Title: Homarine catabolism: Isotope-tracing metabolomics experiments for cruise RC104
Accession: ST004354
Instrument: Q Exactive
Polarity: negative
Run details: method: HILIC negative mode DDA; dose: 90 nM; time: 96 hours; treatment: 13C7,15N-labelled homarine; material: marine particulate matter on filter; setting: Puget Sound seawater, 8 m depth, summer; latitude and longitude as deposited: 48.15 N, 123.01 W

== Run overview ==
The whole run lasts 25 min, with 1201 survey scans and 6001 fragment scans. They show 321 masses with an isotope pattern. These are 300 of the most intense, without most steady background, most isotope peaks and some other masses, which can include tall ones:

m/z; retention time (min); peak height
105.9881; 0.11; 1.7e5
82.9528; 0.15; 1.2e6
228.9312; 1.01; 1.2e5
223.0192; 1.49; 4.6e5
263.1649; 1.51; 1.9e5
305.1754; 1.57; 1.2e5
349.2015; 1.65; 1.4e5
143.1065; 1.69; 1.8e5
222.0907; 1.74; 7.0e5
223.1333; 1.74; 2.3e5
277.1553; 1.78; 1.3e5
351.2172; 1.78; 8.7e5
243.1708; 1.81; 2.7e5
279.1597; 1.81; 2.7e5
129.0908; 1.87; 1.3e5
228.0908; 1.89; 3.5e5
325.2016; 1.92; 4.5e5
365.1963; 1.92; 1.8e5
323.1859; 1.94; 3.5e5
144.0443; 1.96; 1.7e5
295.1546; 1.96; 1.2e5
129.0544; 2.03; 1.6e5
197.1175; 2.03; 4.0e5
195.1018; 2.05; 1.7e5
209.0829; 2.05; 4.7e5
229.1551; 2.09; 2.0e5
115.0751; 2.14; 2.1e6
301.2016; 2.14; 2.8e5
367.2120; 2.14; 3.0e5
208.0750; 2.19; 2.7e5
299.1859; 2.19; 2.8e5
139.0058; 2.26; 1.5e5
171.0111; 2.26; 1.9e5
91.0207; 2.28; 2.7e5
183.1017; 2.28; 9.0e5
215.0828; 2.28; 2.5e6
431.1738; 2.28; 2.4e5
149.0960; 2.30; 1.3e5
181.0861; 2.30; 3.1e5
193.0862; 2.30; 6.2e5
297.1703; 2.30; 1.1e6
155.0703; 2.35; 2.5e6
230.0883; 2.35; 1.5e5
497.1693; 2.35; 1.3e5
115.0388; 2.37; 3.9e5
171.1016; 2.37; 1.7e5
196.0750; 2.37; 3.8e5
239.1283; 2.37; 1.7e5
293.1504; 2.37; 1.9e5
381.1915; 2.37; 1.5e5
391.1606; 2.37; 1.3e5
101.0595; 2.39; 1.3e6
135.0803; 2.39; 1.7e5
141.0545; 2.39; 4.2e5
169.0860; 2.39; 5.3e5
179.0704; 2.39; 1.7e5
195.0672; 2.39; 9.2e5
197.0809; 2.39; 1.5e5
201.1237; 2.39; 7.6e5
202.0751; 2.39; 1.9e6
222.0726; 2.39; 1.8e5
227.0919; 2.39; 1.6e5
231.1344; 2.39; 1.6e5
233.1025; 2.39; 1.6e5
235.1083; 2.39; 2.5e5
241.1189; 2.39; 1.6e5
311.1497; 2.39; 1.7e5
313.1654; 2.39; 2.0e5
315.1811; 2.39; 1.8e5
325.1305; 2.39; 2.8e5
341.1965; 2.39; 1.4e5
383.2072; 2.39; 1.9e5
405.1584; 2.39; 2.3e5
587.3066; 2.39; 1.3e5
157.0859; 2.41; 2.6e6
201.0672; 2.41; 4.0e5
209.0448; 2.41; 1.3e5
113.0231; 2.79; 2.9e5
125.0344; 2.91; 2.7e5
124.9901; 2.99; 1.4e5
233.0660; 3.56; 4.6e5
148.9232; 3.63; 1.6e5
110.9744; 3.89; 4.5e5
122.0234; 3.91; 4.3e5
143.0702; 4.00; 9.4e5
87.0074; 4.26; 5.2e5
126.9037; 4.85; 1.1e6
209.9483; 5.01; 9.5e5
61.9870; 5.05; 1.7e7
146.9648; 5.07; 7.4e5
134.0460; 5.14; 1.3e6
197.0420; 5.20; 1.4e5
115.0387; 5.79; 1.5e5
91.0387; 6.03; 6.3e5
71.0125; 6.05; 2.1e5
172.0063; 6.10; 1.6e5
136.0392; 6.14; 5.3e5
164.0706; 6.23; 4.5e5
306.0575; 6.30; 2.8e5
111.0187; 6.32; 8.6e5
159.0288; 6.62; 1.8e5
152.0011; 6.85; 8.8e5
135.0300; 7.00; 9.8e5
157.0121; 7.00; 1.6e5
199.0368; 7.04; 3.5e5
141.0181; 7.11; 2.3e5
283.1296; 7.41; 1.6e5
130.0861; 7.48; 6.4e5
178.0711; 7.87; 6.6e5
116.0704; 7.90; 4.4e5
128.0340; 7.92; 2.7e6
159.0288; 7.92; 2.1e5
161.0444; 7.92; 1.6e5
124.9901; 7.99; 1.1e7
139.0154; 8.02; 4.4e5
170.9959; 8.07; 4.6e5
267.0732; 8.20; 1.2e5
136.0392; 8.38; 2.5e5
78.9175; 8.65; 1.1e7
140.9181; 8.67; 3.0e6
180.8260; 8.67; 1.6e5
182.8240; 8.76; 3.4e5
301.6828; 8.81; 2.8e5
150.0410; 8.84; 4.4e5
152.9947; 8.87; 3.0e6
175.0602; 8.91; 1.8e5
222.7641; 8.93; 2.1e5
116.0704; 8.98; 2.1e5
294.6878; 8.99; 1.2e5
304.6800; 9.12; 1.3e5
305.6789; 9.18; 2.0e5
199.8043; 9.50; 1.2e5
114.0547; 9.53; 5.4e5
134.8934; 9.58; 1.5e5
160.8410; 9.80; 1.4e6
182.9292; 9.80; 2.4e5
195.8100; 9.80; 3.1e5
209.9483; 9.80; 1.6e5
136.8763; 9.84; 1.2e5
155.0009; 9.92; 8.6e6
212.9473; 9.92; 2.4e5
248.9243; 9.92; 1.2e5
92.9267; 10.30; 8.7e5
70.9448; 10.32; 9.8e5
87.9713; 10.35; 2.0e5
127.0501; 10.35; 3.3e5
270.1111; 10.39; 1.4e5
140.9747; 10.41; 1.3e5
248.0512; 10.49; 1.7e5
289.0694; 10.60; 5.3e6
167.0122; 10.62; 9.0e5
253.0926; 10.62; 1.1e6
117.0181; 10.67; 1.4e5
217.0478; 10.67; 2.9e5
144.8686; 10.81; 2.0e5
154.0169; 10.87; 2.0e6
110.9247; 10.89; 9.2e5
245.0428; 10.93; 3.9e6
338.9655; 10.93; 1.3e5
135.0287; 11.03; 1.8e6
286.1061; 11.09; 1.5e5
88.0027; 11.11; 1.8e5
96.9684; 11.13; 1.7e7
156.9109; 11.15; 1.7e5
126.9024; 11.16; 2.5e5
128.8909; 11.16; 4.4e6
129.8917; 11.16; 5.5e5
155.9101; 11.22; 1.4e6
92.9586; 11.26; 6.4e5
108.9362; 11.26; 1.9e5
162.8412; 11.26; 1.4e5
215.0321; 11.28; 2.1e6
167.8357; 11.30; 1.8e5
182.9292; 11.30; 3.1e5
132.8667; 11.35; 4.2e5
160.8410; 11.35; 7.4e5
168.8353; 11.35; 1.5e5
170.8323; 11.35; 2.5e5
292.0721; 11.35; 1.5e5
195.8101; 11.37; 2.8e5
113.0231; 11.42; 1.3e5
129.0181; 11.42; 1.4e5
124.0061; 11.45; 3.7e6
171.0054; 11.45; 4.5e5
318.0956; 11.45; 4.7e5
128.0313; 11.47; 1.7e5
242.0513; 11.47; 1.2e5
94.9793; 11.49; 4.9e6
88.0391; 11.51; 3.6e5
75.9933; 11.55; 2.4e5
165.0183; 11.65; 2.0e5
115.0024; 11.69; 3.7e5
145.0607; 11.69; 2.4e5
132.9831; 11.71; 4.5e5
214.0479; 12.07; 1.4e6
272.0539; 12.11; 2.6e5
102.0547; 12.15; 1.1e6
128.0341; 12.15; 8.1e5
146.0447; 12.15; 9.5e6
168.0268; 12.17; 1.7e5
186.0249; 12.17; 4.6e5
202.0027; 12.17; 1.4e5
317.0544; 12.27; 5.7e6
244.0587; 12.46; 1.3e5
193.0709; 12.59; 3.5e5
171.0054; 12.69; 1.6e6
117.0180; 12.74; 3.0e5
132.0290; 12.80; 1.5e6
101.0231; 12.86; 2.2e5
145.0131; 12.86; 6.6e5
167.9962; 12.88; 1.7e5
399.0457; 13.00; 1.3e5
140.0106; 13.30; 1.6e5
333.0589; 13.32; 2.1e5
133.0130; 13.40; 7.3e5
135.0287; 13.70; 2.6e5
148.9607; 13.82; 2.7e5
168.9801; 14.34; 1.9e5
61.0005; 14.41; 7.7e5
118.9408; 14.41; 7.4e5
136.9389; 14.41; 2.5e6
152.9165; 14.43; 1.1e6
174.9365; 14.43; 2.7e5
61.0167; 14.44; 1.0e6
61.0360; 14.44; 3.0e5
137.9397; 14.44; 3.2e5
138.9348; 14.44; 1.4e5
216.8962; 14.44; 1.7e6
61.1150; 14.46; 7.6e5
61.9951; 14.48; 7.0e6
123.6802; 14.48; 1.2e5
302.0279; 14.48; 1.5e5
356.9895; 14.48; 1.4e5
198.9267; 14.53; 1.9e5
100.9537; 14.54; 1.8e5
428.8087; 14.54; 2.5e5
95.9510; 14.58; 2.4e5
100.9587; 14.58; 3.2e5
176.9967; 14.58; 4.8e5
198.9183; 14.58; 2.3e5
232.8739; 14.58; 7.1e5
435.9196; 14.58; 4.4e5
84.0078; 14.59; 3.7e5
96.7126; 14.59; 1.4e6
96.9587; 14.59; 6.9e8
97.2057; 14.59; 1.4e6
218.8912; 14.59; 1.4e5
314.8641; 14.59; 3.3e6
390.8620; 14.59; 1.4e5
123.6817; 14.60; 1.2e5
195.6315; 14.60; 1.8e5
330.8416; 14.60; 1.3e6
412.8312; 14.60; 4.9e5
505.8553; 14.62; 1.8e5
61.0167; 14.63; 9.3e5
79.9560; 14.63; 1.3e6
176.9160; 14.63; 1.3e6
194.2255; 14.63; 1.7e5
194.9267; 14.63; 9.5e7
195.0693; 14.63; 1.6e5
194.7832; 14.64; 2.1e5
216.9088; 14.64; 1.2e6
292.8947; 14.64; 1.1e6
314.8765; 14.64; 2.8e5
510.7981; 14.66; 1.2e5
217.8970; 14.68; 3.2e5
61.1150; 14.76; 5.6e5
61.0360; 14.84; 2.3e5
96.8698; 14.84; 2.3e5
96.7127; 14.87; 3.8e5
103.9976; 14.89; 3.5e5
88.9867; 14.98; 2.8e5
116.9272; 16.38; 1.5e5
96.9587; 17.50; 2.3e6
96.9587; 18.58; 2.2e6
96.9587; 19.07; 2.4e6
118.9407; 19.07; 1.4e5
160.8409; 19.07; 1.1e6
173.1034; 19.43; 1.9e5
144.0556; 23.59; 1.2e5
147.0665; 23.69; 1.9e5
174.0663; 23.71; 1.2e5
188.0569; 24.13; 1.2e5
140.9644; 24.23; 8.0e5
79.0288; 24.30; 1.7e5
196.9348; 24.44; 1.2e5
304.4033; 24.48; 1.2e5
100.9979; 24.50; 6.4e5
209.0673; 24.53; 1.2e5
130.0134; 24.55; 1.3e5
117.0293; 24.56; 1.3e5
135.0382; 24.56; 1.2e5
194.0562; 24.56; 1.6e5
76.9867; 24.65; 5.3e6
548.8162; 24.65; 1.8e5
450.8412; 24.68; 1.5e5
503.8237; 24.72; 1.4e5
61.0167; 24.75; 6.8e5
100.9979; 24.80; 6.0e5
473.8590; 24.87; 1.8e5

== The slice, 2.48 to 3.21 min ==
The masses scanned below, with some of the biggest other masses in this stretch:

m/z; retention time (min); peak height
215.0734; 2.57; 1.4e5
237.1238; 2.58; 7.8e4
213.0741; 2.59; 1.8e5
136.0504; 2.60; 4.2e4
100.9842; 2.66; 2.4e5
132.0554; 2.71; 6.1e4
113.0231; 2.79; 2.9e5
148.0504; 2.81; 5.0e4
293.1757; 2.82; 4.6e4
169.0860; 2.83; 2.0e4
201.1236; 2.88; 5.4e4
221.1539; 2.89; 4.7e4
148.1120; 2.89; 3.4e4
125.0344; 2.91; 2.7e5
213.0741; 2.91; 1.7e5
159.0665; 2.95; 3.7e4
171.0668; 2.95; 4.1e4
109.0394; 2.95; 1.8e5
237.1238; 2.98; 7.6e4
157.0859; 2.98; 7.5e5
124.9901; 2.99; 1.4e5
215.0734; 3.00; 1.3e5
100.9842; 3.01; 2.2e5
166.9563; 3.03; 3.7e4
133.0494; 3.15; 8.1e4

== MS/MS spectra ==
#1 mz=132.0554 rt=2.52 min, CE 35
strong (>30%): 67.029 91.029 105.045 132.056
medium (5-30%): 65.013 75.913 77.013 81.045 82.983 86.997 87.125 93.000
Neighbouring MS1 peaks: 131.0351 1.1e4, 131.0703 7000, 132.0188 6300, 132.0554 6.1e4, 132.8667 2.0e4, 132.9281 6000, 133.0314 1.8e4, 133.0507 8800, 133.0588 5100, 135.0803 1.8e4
Mass differences fit HCN to 105.045. By mass alone: 105.045 C6H5N2-, 91.029 C5H3N2-. No formula scored well. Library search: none.

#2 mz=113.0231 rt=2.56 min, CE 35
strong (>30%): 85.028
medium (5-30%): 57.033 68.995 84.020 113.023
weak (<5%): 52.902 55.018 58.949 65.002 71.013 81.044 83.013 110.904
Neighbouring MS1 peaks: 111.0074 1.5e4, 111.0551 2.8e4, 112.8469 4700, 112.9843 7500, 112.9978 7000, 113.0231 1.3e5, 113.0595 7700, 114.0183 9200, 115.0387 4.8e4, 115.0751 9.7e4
Likely formula C5H6O3 ([M-H]-, ion C5H5O3-). Estimated probability 0.88.
Annotated peaks: m/z 113.023 C5H5O3- precursor; m/z 85.028 C4H5O2-; m/z 83.013 C4H3O2-; m/z 57.033 C3H5O-
Structure candidates for C5H6O3 [M-H]-, most likely first: 0.33 CC1=C(O)C(=O)CO1; 0.06 2-methyloxolane-3,4-dione, CC1OCC(=O)C1=O; 0.04 3-hydroxy-2H-pyran-5-one, O=C1C=C(O)COC1; 0.57 something else

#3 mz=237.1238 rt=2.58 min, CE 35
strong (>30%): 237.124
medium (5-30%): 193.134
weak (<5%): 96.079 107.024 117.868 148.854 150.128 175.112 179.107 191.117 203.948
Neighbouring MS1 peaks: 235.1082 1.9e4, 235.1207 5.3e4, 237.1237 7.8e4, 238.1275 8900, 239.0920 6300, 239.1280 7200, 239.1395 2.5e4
Mass differences fit CH2O2 to 191.117. By mass alone: 150.128 C10H16N-. No formula scored well. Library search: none.

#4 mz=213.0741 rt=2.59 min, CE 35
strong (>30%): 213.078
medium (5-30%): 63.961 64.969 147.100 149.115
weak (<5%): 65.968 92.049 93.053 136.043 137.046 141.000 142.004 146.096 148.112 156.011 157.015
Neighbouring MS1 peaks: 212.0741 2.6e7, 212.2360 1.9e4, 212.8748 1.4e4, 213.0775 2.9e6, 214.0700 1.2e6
By mass alone: 92.049 C6H6N-. No formula scored well. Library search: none. The spectrum may be mixed.

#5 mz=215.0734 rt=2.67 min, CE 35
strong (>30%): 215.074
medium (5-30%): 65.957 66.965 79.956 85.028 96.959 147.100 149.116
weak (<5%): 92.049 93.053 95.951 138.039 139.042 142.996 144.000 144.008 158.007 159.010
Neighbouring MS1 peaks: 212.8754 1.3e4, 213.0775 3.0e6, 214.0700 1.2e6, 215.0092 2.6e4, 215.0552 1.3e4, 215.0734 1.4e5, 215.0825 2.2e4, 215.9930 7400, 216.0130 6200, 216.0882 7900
By mass alone: 85.028 C4H5O2-. No formula scored well. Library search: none.

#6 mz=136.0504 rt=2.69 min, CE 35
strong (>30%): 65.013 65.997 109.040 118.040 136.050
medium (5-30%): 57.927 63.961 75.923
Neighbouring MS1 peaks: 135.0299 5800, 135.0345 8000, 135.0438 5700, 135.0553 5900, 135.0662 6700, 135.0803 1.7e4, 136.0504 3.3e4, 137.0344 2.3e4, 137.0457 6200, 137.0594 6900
Best ion formula, uncertain: C6H6N3O-. A better scan would help confirm this. Estimated probability 0.69.
Annotated peaks: m/z 136.050 C6H6N3O- precursor; m/z 118.040 C6H4N3-; m/z 109.040 C5H5N2O-; m/z 65.997 C3NO-; m/z 65.013 C3HN2-

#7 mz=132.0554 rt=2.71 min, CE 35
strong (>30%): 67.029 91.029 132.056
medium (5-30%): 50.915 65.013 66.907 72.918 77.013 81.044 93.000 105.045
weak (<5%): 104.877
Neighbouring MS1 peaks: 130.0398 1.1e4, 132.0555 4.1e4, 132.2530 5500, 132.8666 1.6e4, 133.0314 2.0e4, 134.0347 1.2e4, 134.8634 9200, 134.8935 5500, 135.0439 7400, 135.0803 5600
Mass differences fit HCN to 105.045. By mass alone: 105.045 C6H5N2-, 91.029 C5H3N2-. No formula scored well. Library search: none.

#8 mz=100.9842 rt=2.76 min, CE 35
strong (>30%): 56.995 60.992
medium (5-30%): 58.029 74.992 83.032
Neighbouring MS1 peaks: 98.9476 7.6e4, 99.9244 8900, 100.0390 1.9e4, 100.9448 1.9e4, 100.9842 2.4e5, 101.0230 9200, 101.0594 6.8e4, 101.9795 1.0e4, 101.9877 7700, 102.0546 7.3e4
Mass differences fit CO2 to 56.995. No formula scored well. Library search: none.

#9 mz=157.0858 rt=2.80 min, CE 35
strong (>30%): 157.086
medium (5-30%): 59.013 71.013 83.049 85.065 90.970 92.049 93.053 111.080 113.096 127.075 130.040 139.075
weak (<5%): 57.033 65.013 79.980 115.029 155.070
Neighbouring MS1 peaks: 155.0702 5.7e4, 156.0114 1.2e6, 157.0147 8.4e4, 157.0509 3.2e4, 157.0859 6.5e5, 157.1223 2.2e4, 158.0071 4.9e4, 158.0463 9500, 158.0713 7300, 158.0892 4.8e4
Ion formula C8H13O3-; adduct and structure open. Estimated probability 0.92.
Annotated peaks: m/z 157.086 C8H13O3- precursor; m/z 139.075 C8H11O2-; m/z 127.075 C7H11O2-; m/z 113.096 C7H13O-; m/z 111.080 C7H11O-; m/z 85.065 C5H9O-; m/z 83.049 C5H7O-; m/z 71.013 C3H3O2-; m/z 59.013 C2H3O2-; m/z 57.033 C3H5O-

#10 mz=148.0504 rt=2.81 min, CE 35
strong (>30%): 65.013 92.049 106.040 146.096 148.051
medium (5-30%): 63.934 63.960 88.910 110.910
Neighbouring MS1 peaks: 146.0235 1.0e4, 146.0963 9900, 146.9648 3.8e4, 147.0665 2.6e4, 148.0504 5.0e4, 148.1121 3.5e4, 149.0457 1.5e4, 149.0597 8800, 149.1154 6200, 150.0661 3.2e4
Mass differences fit C2H2O to 106.040. By mass alone: 92.049 C6H6N-. No formula scored well. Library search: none.

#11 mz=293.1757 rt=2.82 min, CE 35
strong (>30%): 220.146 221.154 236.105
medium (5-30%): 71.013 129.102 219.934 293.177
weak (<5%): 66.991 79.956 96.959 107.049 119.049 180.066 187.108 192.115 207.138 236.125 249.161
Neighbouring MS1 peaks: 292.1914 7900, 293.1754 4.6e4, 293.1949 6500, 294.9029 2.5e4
Ion formula C17H25O4-; adduct and structure open. A better scan would help confirm this.

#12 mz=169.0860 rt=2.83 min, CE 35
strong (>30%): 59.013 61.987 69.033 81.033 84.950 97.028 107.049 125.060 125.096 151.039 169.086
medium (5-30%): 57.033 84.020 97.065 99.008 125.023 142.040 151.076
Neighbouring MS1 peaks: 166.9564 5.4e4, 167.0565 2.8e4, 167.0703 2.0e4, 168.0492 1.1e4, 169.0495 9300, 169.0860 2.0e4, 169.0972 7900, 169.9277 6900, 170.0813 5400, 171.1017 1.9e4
Best ion formula, uncertain: C9H13O3-. Estimated probability 0.84.
Annotated peaks: m/z 169.086 C9H13O3- precursor; m/z 151.076 C9H11O2-; m/z 125.096 C8H13O-; m/z 125.060 C7H9O2-; m/z 125.023 C6H5O3-; m/z 107.049 C7H7O-; m/z 99.008 C4H3O3-; m/z 97.065 C6H9O-; m/z 97.028 C5H5O2-; m/z 81.033 C5H5O-; m/z 69.033 C4H5O-; m/z 59.013 C2H3O2-; m/z 57.033 C3H5O-

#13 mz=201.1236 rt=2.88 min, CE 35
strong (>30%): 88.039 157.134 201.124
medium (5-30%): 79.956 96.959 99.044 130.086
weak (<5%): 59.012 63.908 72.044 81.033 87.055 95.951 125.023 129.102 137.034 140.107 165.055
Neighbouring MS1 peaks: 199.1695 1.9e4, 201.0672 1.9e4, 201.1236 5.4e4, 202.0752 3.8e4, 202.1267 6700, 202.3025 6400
By mass alone: 157.134 C8H17N2O-, 140.107 C8H14NO-, 130.086 C6H12NO2-, 129.102 C6H13N2O-, 88.039 C3H6NO2-, 87.055 C3H7N2O-, 72.044 C3H6NO-. No formula scored well. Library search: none.

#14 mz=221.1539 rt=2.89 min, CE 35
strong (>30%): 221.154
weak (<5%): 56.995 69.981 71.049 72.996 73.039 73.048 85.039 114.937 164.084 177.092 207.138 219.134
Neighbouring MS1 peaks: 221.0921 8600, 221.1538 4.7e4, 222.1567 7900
No formula scored well. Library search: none.

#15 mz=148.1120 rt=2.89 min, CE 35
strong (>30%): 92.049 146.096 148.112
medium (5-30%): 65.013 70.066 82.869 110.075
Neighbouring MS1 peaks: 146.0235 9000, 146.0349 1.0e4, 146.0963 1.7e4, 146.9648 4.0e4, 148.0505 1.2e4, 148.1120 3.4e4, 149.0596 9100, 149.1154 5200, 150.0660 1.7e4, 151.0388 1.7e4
Likely formula C10H15N ([M-H]-, ion C10H14N-).

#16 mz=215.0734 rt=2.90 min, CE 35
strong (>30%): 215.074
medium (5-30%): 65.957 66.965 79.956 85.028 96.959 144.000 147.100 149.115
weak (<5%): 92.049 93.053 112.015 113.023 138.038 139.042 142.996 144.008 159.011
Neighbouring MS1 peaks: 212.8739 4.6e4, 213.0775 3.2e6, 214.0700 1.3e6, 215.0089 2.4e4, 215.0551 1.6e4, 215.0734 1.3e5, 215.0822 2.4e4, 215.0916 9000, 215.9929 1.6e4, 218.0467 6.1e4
By mass alone: 113.023 C5H5O3-, 85.028 C4H5O2-. No formula scored well. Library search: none.

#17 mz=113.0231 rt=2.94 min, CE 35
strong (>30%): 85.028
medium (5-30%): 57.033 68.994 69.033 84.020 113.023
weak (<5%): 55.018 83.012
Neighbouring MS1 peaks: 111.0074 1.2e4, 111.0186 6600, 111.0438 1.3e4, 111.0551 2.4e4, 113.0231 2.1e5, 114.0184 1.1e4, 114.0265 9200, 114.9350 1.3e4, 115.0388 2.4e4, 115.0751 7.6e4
Likely formula C5H6O3 ([M-H]-, ion C5H5O3-). Estimated probability 0.89.
Annotated peaks: m/z 113.023 C5H5O3- precursor; m/z 85.028 C4H5O2-; m/z 69.033 C4H5O-; m/z 57.033 C3H5O-
Structure candidates for C5H6O3 [M-H]-, most likely first: 0.33 CC1=C(O)C(=O)CO1; 0.06 2-methyloxolane-3,4-dione, CC1OCC(=O)C1=O; 0.04 3-hydroxy-2H-pyran-5-one, O=C1C=C(O)COC1; 0.57 something else

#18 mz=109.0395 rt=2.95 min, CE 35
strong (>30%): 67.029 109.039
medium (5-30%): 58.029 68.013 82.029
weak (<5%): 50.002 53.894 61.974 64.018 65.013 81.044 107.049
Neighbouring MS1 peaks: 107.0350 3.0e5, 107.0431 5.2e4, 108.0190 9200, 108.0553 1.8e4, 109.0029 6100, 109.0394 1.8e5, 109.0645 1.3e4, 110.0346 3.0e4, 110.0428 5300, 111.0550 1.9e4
Mass differences fit HCN to 82.029, C2H2O to 67.029. By mass alone: 82.029 C4H4NO-, 68.013 C3H2NO-, 67.029 C3H3N2-. No formula scored well. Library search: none.

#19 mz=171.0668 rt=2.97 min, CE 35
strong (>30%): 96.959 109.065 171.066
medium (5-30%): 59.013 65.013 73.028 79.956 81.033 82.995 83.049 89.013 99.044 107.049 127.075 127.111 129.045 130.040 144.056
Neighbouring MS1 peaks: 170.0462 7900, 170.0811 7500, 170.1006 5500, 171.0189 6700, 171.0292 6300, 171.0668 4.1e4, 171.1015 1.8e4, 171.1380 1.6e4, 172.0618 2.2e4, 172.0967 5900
Best ion formula, uncertain: C8H11O4-. May be an in-source fragment. Estimated probability 0.59. The spectrum may be mixed.
Annotated peaks: m/z 171.066 C8H11O4- precursor; m/z 127.075 C7H11O2-; m/z 109.065 C7H9O-; m/z 107.049 C7H7O-; m/z 99.044 C5H7O2-; m/z 83.049 C5H7O-; m/z 81.033 C5H5O-; m/z 73.028 C3H5O2-; m/z 59.013 C2H3O2-

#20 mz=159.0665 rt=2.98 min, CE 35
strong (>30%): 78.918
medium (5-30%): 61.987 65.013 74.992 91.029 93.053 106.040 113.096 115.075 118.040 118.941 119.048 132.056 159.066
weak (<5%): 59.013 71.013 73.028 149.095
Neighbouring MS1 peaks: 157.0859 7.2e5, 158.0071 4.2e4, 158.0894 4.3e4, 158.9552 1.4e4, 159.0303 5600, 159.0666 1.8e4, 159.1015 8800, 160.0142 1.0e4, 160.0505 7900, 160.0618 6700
Best ion formula, uncertain: C8H7N4-. A better scan would help confirm this. The spectrum may be mixed.

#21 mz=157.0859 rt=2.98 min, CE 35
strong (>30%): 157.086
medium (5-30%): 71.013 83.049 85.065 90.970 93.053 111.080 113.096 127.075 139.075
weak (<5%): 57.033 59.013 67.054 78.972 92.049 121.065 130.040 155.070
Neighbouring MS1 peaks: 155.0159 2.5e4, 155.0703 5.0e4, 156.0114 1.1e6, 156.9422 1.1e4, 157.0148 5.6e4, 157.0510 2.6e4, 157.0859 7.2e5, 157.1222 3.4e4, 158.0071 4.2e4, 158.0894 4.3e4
Ion formula C8H13O3-; adduct and structure open. Estimated probability 0.92.
Annotated peaks: m/z 157.086 C8H13O3- precursor; m/z 139.075 C8H11O2-; m/z 127.075 C7H11O2-; m/z 121.065 C8H9O-; m/z 113.096 C7H13O-; m/z 111.080 C7H11O-; m/z 85.065 C5H9O-; m/z 83.049 C5H7O-; m/z 71.013 C3H3O2-; m/z 67.054 C5H7-; m/z 59.013 C2H3O2-; m/z 57.033 C3H5O-

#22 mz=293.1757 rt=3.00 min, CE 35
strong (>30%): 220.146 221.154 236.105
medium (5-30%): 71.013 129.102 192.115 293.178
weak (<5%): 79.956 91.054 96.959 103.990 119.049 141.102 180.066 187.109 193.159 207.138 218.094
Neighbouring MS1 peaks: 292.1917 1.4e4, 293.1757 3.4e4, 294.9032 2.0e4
Ion formula C17H25O4-; adduct and structure open. A better scan would help confirm this.

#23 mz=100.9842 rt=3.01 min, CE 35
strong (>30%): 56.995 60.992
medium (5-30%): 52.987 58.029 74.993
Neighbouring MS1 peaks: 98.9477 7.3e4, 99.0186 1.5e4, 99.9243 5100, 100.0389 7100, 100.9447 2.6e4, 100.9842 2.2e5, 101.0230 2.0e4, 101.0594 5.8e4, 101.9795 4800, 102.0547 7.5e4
Mass differences fit CO2 to 56.995. No formula scored well. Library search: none.

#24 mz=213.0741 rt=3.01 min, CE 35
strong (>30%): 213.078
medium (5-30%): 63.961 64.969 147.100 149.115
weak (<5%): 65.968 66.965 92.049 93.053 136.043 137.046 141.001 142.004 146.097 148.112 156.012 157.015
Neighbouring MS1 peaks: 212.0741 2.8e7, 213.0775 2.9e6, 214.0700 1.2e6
By mass alone: 92.049 C6H6N-. No formula scored well. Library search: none. The spectrum may be mixed.

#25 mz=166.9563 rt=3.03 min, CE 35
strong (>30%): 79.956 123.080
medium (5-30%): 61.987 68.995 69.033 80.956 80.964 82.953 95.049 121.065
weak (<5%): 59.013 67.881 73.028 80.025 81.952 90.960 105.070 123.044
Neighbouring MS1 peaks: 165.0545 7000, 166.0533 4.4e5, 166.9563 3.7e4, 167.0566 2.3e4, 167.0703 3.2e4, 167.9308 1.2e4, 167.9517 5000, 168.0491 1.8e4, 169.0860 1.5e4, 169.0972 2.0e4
Likely inorganic or metal-containing ion. A better scan would help confirm this. Estimated probability 0.78. The spectrum may be mixed.

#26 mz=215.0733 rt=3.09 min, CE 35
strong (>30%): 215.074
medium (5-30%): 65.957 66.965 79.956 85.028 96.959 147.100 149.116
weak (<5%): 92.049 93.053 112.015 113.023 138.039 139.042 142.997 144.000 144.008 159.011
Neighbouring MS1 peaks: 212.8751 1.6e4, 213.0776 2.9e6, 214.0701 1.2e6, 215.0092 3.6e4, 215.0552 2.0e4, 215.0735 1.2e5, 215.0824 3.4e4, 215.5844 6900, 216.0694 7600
By mass alone: 113.023 C5H5O3-, 85.028 C4H5O2-. No formula scored well. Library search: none.

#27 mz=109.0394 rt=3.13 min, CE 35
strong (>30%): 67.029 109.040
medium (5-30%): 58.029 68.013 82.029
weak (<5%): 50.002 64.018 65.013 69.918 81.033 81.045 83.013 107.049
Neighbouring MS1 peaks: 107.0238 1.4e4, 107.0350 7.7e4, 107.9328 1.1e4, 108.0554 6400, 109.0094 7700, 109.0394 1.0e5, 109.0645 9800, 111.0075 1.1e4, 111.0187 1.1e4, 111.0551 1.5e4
Mass differences fit HCN to 82.029, C2H2O to 67.029. By mass alone: 82.029 C4H4NO-, 68.013 C3H2NO-, 67.029 C3H3N2-. No formula scored well. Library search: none.

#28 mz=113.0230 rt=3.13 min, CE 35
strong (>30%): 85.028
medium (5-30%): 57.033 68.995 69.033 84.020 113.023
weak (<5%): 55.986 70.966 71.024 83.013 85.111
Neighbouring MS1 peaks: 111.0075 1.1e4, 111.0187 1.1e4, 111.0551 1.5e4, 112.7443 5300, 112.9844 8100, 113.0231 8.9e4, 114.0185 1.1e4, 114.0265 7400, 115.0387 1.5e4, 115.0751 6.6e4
Likely formula C5H6O3 ([M-H]-, ion C5H5O3-). Estimated probability 0.87.
Annotated peaks: m/z 113.023 C5H5O3- precursor; m/z 85.028 C4H5O2-; m/z 69.033 C4H5O-; m/z 57.033 C3H5O-
Structure candidates for C5H6O3 [M-H]-, most likely first: 0.33 CC1=C(O)C(=O)CO1; 0.06 2-methyloxolane-3,4-dione, CC1OCC(=O)C1=O; 0.04 3-hydroxy-2H-pyran-5-one, O=C1C=C(O)COC1; 0.57 something else

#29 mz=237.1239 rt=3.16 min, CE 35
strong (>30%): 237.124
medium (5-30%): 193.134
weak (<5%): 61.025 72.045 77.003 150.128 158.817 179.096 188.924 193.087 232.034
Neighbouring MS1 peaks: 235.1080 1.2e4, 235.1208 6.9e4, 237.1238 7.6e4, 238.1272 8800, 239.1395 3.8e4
By mass alone: 150.128 C10H16N-, 72.045 C3H6NO-. No formula scored well. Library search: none.

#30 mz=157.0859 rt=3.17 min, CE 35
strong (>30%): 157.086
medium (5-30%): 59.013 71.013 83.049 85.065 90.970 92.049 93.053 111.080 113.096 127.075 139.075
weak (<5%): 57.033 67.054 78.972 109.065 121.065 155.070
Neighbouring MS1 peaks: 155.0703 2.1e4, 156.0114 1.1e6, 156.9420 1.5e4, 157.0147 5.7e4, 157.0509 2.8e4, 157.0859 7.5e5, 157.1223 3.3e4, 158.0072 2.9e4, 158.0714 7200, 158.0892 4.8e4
Ion formula C8H13O3-; adduct and structure open. Estimated probability 0.92.
Annotated peaks: m/z 157.086 C8H13O3- precursor; m/z 139.075 C8H11O2-; m/z 127.075 C7H11O2-; m/z 121.065 C8H9O-; m/z 113.096 C7H13O-; m/z 111.080 C7H11O-; m/z 109.065 C7H9O-; m/z 85.065 C5H9O-; m/z 83.049 C5H7O-; m/z 71.013 C3H3O2-; m/z 67.054 C5H7-; m/z 59.013 C2H3O2-; m/z 57.033 C3H5O-

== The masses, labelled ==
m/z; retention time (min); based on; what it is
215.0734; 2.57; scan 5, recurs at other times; unassigned (perhaps background, or a peak's tail)
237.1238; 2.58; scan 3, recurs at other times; unassigned (perhaps background, or a peak's tail)
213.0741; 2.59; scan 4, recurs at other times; unassigned (perhaps background, or a peak's tail)
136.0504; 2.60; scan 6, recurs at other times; tentatively C6H6N3O- (perhaps background, or a peak's tail)
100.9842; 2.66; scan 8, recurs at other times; unassigned (perhaps background, or a peak's tail)
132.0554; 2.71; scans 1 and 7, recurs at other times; unassigned (perhaps background, or a peak's tail)
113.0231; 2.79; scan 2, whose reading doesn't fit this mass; unassigned
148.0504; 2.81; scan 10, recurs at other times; unassigned (perhaps background, or a peak's tail)
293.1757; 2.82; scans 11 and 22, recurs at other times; probably C17H25O4- (perhaps background, or a peak's tail)
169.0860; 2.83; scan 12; tentatively C9H13O3-
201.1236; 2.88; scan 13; unassigned
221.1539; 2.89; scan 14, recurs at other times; unassigned (perhaps background, or a peak's tail)
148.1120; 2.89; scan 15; probably C10H15N [M-H]-
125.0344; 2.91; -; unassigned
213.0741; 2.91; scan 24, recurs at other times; unassigned (perhaps background, or a peak's tail)
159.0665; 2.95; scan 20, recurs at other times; tentatively C8H7N4- (the spectrum may be mixed) (perhaps background, or a peak's tail)
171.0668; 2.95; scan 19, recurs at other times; tentatively C8H11O4- (the spectrum may be mixed) (perhaps background, or a peak's tail)
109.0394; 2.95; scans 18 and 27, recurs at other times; unassigned (perhaps background, or a peak's tail)
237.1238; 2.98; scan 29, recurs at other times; unassigned (perhaps background, or a peak's tail)
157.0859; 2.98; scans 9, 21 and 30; C8H13O3-
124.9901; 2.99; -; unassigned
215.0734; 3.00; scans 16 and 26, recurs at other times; unassigned (perhaps background, or a peak's tail)
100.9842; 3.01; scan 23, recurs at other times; unassigned (perhaps background, or a peak's tail)
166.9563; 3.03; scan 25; probably an inorganic or metal-containing ion
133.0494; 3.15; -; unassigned